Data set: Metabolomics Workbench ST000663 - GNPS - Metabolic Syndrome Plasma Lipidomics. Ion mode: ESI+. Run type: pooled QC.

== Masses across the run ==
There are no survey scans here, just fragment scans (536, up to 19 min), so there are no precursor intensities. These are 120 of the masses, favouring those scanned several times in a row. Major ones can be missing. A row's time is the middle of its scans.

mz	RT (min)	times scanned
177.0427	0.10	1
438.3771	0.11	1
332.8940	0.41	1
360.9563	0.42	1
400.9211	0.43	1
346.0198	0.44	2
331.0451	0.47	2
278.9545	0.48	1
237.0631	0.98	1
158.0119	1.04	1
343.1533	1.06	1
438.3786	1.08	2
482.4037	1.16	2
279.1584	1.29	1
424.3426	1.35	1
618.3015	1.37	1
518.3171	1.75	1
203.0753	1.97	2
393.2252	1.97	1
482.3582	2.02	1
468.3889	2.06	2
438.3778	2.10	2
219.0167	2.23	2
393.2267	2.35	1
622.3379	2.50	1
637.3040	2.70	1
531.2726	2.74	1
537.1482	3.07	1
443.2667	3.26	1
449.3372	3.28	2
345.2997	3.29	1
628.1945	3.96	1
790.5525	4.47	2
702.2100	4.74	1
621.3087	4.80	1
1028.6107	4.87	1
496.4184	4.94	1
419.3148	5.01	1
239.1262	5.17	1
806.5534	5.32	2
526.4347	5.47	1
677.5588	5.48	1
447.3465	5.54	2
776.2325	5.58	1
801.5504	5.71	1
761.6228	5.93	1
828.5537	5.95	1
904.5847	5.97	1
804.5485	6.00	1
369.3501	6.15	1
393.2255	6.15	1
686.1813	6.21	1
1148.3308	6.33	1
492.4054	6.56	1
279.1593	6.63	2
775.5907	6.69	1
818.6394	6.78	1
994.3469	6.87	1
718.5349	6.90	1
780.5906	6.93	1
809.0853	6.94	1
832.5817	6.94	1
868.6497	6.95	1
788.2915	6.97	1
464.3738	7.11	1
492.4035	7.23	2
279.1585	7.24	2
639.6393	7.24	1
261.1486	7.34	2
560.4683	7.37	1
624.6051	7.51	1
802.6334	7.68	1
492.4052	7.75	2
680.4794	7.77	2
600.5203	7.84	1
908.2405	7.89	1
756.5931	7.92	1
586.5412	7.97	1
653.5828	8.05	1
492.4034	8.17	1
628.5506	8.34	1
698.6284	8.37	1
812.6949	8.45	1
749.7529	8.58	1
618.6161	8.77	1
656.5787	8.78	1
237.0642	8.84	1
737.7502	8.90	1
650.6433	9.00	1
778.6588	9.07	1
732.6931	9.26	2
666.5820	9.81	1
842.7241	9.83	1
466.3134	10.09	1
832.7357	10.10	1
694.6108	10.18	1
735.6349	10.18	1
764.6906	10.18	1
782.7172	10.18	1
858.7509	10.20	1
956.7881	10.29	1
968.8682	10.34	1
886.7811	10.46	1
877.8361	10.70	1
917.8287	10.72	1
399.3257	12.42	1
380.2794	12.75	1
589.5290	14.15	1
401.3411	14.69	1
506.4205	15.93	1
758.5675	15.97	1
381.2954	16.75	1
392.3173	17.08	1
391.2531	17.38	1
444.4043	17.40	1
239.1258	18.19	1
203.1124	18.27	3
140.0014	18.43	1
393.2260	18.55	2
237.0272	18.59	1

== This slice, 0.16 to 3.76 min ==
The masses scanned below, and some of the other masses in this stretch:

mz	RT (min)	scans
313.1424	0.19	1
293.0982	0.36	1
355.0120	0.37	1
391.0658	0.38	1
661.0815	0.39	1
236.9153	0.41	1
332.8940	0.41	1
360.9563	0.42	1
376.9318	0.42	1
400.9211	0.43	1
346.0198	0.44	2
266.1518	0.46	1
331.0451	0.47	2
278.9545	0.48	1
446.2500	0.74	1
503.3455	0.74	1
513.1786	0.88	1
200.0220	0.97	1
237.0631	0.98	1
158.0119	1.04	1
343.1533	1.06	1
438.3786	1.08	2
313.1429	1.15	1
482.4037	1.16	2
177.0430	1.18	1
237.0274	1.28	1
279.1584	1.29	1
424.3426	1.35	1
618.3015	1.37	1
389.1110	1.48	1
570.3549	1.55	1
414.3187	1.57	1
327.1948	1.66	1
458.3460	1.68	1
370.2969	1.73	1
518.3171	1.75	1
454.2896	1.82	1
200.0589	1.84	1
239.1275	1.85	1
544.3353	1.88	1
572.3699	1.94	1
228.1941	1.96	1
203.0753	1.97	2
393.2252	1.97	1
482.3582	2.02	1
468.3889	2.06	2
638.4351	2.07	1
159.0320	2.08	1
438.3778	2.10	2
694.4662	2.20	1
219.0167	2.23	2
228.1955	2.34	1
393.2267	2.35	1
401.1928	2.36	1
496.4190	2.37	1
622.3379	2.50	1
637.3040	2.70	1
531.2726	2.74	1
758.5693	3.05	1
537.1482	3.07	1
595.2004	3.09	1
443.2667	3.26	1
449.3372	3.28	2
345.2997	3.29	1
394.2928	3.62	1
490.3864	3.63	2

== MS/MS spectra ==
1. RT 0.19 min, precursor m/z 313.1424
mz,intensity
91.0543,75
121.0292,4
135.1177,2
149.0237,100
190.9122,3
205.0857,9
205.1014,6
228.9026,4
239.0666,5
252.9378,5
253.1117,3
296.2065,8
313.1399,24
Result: [M+H]+ of C19H20O4: Benzyl butyl phthalate, CCCCOC(=O)c1ccccc1C(=O)OCc1ccccc1, or an isomer much like it. Class: Benzene and substituted derivatives.
Structure candidates for C19H20O4 [M+H]+, most likely first: Benzyl butyl phthalate, CCCCOC(=O)c1ccccc1C(=O)OCc1ccccc1, p=0.41; other, p=0.59
Assigned peaks: 91.0543 C7H7+; 121.0292 C7H5O2+; 149.0237 C8H5O3+; 205.0857 C12H13O3+; 205.1014 C16H13+; 313.1399 C19H21O4+ precursor

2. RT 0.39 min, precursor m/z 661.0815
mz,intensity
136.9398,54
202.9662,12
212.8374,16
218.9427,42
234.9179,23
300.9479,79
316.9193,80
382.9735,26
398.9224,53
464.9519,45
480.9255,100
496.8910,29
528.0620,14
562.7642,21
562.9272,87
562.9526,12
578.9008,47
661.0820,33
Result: Reads as inorganic or metal-containing ion.

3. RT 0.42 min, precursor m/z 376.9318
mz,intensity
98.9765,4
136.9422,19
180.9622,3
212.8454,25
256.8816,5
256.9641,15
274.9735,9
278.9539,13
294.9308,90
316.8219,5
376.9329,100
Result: Reads as inorganic or metal-containing ion.

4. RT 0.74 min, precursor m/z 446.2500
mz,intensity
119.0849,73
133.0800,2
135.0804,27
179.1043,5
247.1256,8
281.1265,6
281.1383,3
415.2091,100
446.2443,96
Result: Mass differences fit CH5N to 415.2091. Low-mass fragments fit 119.0849 C9H11+.

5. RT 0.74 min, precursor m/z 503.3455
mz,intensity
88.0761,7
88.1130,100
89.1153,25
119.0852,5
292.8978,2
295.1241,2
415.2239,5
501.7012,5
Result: Low-mass fragments fit 88.1130 C5H14N+, 88.0761 C4H10NO+.

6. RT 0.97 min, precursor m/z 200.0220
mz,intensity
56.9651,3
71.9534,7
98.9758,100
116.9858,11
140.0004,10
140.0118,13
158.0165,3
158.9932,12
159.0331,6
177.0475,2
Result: Likely calcium adduct ion: CaC6H10NO4+.

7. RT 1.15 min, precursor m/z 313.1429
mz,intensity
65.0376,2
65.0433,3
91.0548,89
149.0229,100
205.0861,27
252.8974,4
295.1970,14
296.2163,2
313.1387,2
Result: [M+H]+ of C19H20O4: Benzyl butyl phthalate, CCCCOC(=O)c1ccccc1C(=O)OCc1ccccc1, or an isomer much like it.
Structure candidates for C19H20O4 [M+H]+, most likely first: Benzyl butyl phthalate, CCCCOC(=O)c1ccccc1C(=O)OCc1ccccc1, p=0.42; other, p=0.58
Assigned peaks: 91.0548 C7H7+; 149.0229 C8H5O3+; 205.0861 C12H13O3+

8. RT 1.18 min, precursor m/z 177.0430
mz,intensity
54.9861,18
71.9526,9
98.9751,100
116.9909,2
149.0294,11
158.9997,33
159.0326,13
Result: Reads as metal adduct ion.

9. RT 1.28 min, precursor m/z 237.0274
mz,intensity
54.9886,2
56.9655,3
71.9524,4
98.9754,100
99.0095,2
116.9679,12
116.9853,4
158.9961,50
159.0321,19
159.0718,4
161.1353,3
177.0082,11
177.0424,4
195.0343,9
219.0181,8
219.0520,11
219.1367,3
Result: Reads as metal adduct ion.

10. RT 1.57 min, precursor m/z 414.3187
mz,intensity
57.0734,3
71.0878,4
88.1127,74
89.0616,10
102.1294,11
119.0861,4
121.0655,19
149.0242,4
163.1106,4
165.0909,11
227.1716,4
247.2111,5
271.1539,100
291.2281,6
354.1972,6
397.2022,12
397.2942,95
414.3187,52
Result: The ion is C23H44NO5+.
Assigned peaks: 121.0655 C8H9O+; 163.1106 C11H15O+; 165.0909 C10H13O2+; 271.1539 C14H23O5+; 397.2942 C23H41O5+; 414.3187 C23H44NO5+ precursor

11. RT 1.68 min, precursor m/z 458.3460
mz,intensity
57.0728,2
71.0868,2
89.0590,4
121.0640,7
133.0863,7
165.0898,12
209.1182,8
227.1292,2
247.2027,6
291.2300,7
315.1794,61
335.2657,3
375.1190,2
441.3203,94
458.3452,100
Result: Likely formula C25H44O6 ([M+NH4]+, ion C25H48NO6+).
Structure candidates for C25H44O6 [M+NH4]+, most likely first: CCCCCCC(C)(C)c1ccc(OCCOCCOCCOCCOCCO)cc1, p=0.50; CCCCCCCCCc1ccc(OCCOCCOCCOCCOCCO)cc1, p=0.06; CCC(C)CCC(CC)c1ccc(OCCOCCOCCOCCOCCO)cc1, p=0.04; CCCCCC(C)(CC)c1ccc(OCCOCCOCCOCCOCCO)cc1, p=0.04; other, p=0.36
Assigned peaks: 121.0640 C8H9O+; 165.0898 C10H13O2+; 209.1182 C12H17O3+; 315.1794 C16H27O6+; 441.3203 C25H45O6+; 458.3452 C25H48NO6+ precursor

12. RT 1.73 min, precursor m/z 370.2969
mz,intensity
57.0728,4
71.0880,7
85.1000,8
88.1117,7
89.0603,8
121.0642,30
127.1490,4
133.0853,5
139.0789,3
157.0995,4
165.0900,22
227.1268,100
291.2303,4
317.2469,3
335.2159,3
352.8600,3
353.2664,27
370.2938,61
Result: The ion is C21H40NO4+. Class: Phenol ethers.
Assigned peaks: 121.0642 C8H9O+; 127.1490 C9H19+; 165.0900 C10H13O2+; 227.1268 C12H19O4+; 291.2303 C19H31O2+; 353.2664 C21H37O4+; 370.2938 C21H40NO4+ precursor

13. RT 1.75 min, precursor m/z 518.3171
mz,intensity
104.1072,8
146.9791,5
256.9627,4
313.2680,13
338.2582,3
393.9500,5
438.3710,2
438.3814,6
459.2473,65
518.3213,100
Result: A weak lead: LPC 16:0, C24H50NO7P, [M+Na]+.
Assigned peaks: 104.1072 C5H14NO+; 459.2473 C21H41NaO7P+; 518.3213 C24H50NNaO7P+ precursor

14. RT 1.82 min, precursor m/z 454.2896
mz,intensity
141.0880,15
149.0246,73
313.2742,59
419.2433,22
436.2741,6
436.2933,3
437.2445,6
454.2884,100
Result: LPE 16:0, C21H44NO7P, [M+H]+; lysophosphatidylethanolamine by its class-specific fragments.
Assigned peaks: 313.2742 C19H37O3+; 454.2884 C21H45NO7P+ precursor

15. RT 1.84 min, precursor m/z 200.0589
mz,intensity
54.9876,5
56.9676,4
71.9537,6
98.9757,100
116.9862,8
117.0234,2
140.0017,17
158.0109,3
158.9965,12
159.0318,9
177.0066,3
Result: Likely calcium adduct ion: CaC7H14NO3+.

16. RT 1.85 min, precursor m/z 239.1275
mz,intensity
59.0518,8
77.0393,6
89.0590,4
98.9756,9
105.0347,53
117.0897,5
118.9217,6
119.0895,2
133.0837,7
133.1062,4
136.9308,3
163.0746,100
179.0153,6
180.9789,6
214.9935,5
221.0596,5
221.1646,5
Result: Tentative composition C13H19O4+. The call may need more than this one scan.
Assigned peaks: 77.0393 C6H5+; 163.0746 C10H11O2+

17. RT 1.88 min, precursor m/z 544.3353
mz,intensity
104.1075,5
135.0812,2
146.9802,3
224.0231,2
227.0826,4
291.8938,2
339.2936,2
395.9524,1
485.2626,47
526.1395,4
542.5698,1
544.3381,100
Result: Probably LPC 20:4, C28H50NO7P, as [M+H]+.
Assigned peaks: 104.1075 C5H14NO+; 135.0812 C9H11O+; 227.0826 C11H16O3P+; 485.2626 C25H42O7P+; 544.3381 C28H51NO7P+ precursor

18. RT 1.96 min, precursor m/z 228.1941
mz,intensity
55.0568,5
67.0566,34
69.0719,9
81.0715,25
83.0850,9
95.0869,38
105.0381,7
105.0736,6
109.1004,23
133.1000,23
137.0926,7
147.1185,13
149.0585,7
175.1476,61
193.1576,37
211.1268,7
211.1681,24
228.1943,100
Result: The ion is C13H26NO2+.
Assigned peaks: 83.0850 C6H11+; 109.1004 C8H13+; 133.1000 C10H13+; 175.1476 C13H19+; 193.1576 C13H21O+; 211.1681 C13H23O2+; 228.1943 C13H26NO2+ precursor

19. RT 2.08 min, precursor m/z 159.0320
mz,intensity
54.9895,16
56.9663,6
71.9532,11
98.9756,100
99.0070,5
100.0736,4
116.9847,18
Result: Reads as inorganic or metal-containing ion.

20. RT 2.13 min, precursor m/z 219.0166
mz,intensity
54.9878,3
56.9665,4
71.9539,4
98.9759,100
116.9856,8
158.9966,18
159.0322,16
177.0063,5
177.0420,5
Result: Reads as metal adduct ion.

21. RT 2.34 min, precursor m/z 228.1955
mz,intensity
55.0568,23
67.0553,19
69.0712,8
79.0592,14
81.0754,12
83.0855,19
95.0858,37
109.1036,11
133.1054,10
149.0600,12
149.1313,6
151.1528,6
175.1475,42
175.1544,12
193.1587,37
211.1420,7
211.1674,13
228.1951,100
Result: The ion is C13H26NO2+. Class: Fatty Acyls.
Assigned peaks: 67.0553 C5H7+; 83.0855 C6H11+; 95.0858 C7H11+; 149.1313 C11H17+; 175.1475 C13H19+; 193.1587 C13H21O+; 228.1951 C13H26NO2+ precursor

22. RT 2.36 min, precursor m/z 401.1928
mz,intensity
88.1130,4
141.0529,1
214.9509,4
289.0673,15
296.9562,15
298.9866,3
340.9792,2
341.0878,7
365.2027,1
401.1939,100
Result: Tentative composition C21H30NaO6+. Another ion of the same compound would help confirm this.

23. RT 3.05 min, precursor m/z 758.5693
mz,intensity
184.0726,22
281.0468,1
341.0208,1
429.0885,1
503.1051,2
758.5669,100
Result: Level 3: PC 34:2 | C42H80NO8P | [M+H]+. Only the total of carbons and double bonds is known.
Assigned peaks: 184.0726 C5H15NO4P+; 758.5669 C42H81NO8P+ precursor

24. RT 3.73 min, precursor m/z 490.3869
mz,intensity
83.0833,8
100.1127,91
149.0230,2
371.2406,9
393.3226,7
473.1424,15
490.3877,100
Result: Likely formula C30H51NO4 ([M+H]+, ion C30H52NO4+).
Assigned peaks: 100.1127 C6H14N+; 490.3877 C30H52NO4+ precursor

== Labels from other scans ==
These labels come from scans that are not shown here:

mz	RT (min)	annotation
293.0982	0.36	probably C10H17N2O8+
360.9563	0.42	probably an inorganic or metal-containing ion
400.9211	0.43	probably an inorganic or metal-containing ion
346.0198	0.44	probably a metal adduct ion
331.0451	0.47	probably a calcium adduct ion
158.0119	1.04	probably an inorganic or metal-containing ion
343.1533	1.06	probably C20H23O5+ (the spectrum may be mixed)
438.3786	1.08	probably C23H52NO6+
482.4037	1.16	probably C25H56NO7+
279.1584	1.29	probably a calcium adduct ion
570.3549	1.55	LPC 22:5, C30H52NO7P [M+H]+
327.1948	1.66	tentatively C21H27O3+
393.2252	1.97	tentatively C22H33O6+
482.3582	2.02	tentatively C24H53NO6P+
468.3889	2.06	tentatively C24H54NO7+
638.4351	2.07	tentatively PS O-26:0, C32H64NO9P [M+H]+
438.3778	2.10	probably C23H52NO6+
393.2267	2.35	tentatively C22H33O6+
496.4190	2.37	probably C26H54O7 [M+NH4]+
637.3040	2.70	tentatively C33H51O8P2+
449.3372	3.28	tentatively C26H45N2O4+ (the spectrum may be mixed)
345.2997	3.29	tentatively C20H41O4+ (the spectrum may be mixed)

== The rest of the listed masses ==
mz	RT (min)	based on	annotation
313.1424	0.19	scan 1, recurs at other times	Benzyl butyl phthalate or an isomer, C19H20O4 [M+H]+, usually a lab contaminant (perhaps background, or a peak's tail)
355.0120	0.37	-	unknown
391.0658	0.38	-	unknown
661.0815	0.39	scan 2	probably an inorganic or metal-containing ion
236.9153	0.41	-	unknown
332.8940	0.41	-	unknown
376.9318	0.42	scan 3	probably an inorganic or metal-containing ion
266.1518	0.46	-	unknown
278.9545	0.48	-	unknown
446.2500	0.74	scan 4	unknown
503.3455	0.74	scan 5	unknown
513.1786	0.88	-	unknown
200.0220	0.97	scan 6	probably a calcium adduct ion
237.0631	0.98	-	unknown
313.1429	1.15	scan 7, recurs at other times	Benzyl butyl phthalate or an isomer, C19H20O4 [M+H]+, usually a lab contaminant (perhaps background, or a peak's tail)
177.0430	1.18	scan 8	probably a metal adduct ion
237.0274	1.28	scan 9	probably a metal adduct ion
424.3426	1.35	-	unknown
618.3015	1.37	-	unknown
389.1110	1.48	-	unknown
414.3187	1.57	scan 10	C23H44NO5+
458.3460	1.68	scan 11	probably C25H44O6 [M+NH4]+
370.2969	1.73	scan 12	C21H40NO4+
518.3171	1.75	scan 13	tentatively LPC 16:0, C24H50NO7P [M+Na]+
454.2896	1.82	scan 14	LPE 16:0, C21H44NO7P [M+H]+
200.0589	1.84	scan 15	probably a calcium adduct ion
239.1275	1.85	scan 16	tentatively C13H19O4+
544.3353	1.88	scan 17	likely LPC 20:4, C28H50NO7P [M+H]+
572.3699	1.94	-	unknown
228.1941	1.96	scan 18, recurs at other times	C13H26NO2+ (perhaps background, or a peak's tail)
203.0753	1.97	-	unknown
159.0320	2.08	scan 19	probably an inorganic or metal-containing ion
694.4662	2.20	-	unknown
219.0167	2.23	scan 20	probably a metal adduct ion
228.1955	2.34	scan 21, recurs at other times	C13H26NO2+ (perhaps background, or a peak's tail)
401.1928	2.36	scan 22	tentatively C21H30NaO6+
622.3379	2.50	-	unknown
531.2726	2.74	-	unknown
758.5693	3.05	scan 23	PC 34:2, C42H80NO8P [M+H]+
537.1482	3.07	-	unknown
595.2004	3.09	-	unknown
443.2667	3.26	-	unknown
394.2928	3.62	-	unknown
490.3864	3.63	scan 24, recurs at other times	probably C30H51NO4 [M+H]+ (perhaps background, or a peak's tail)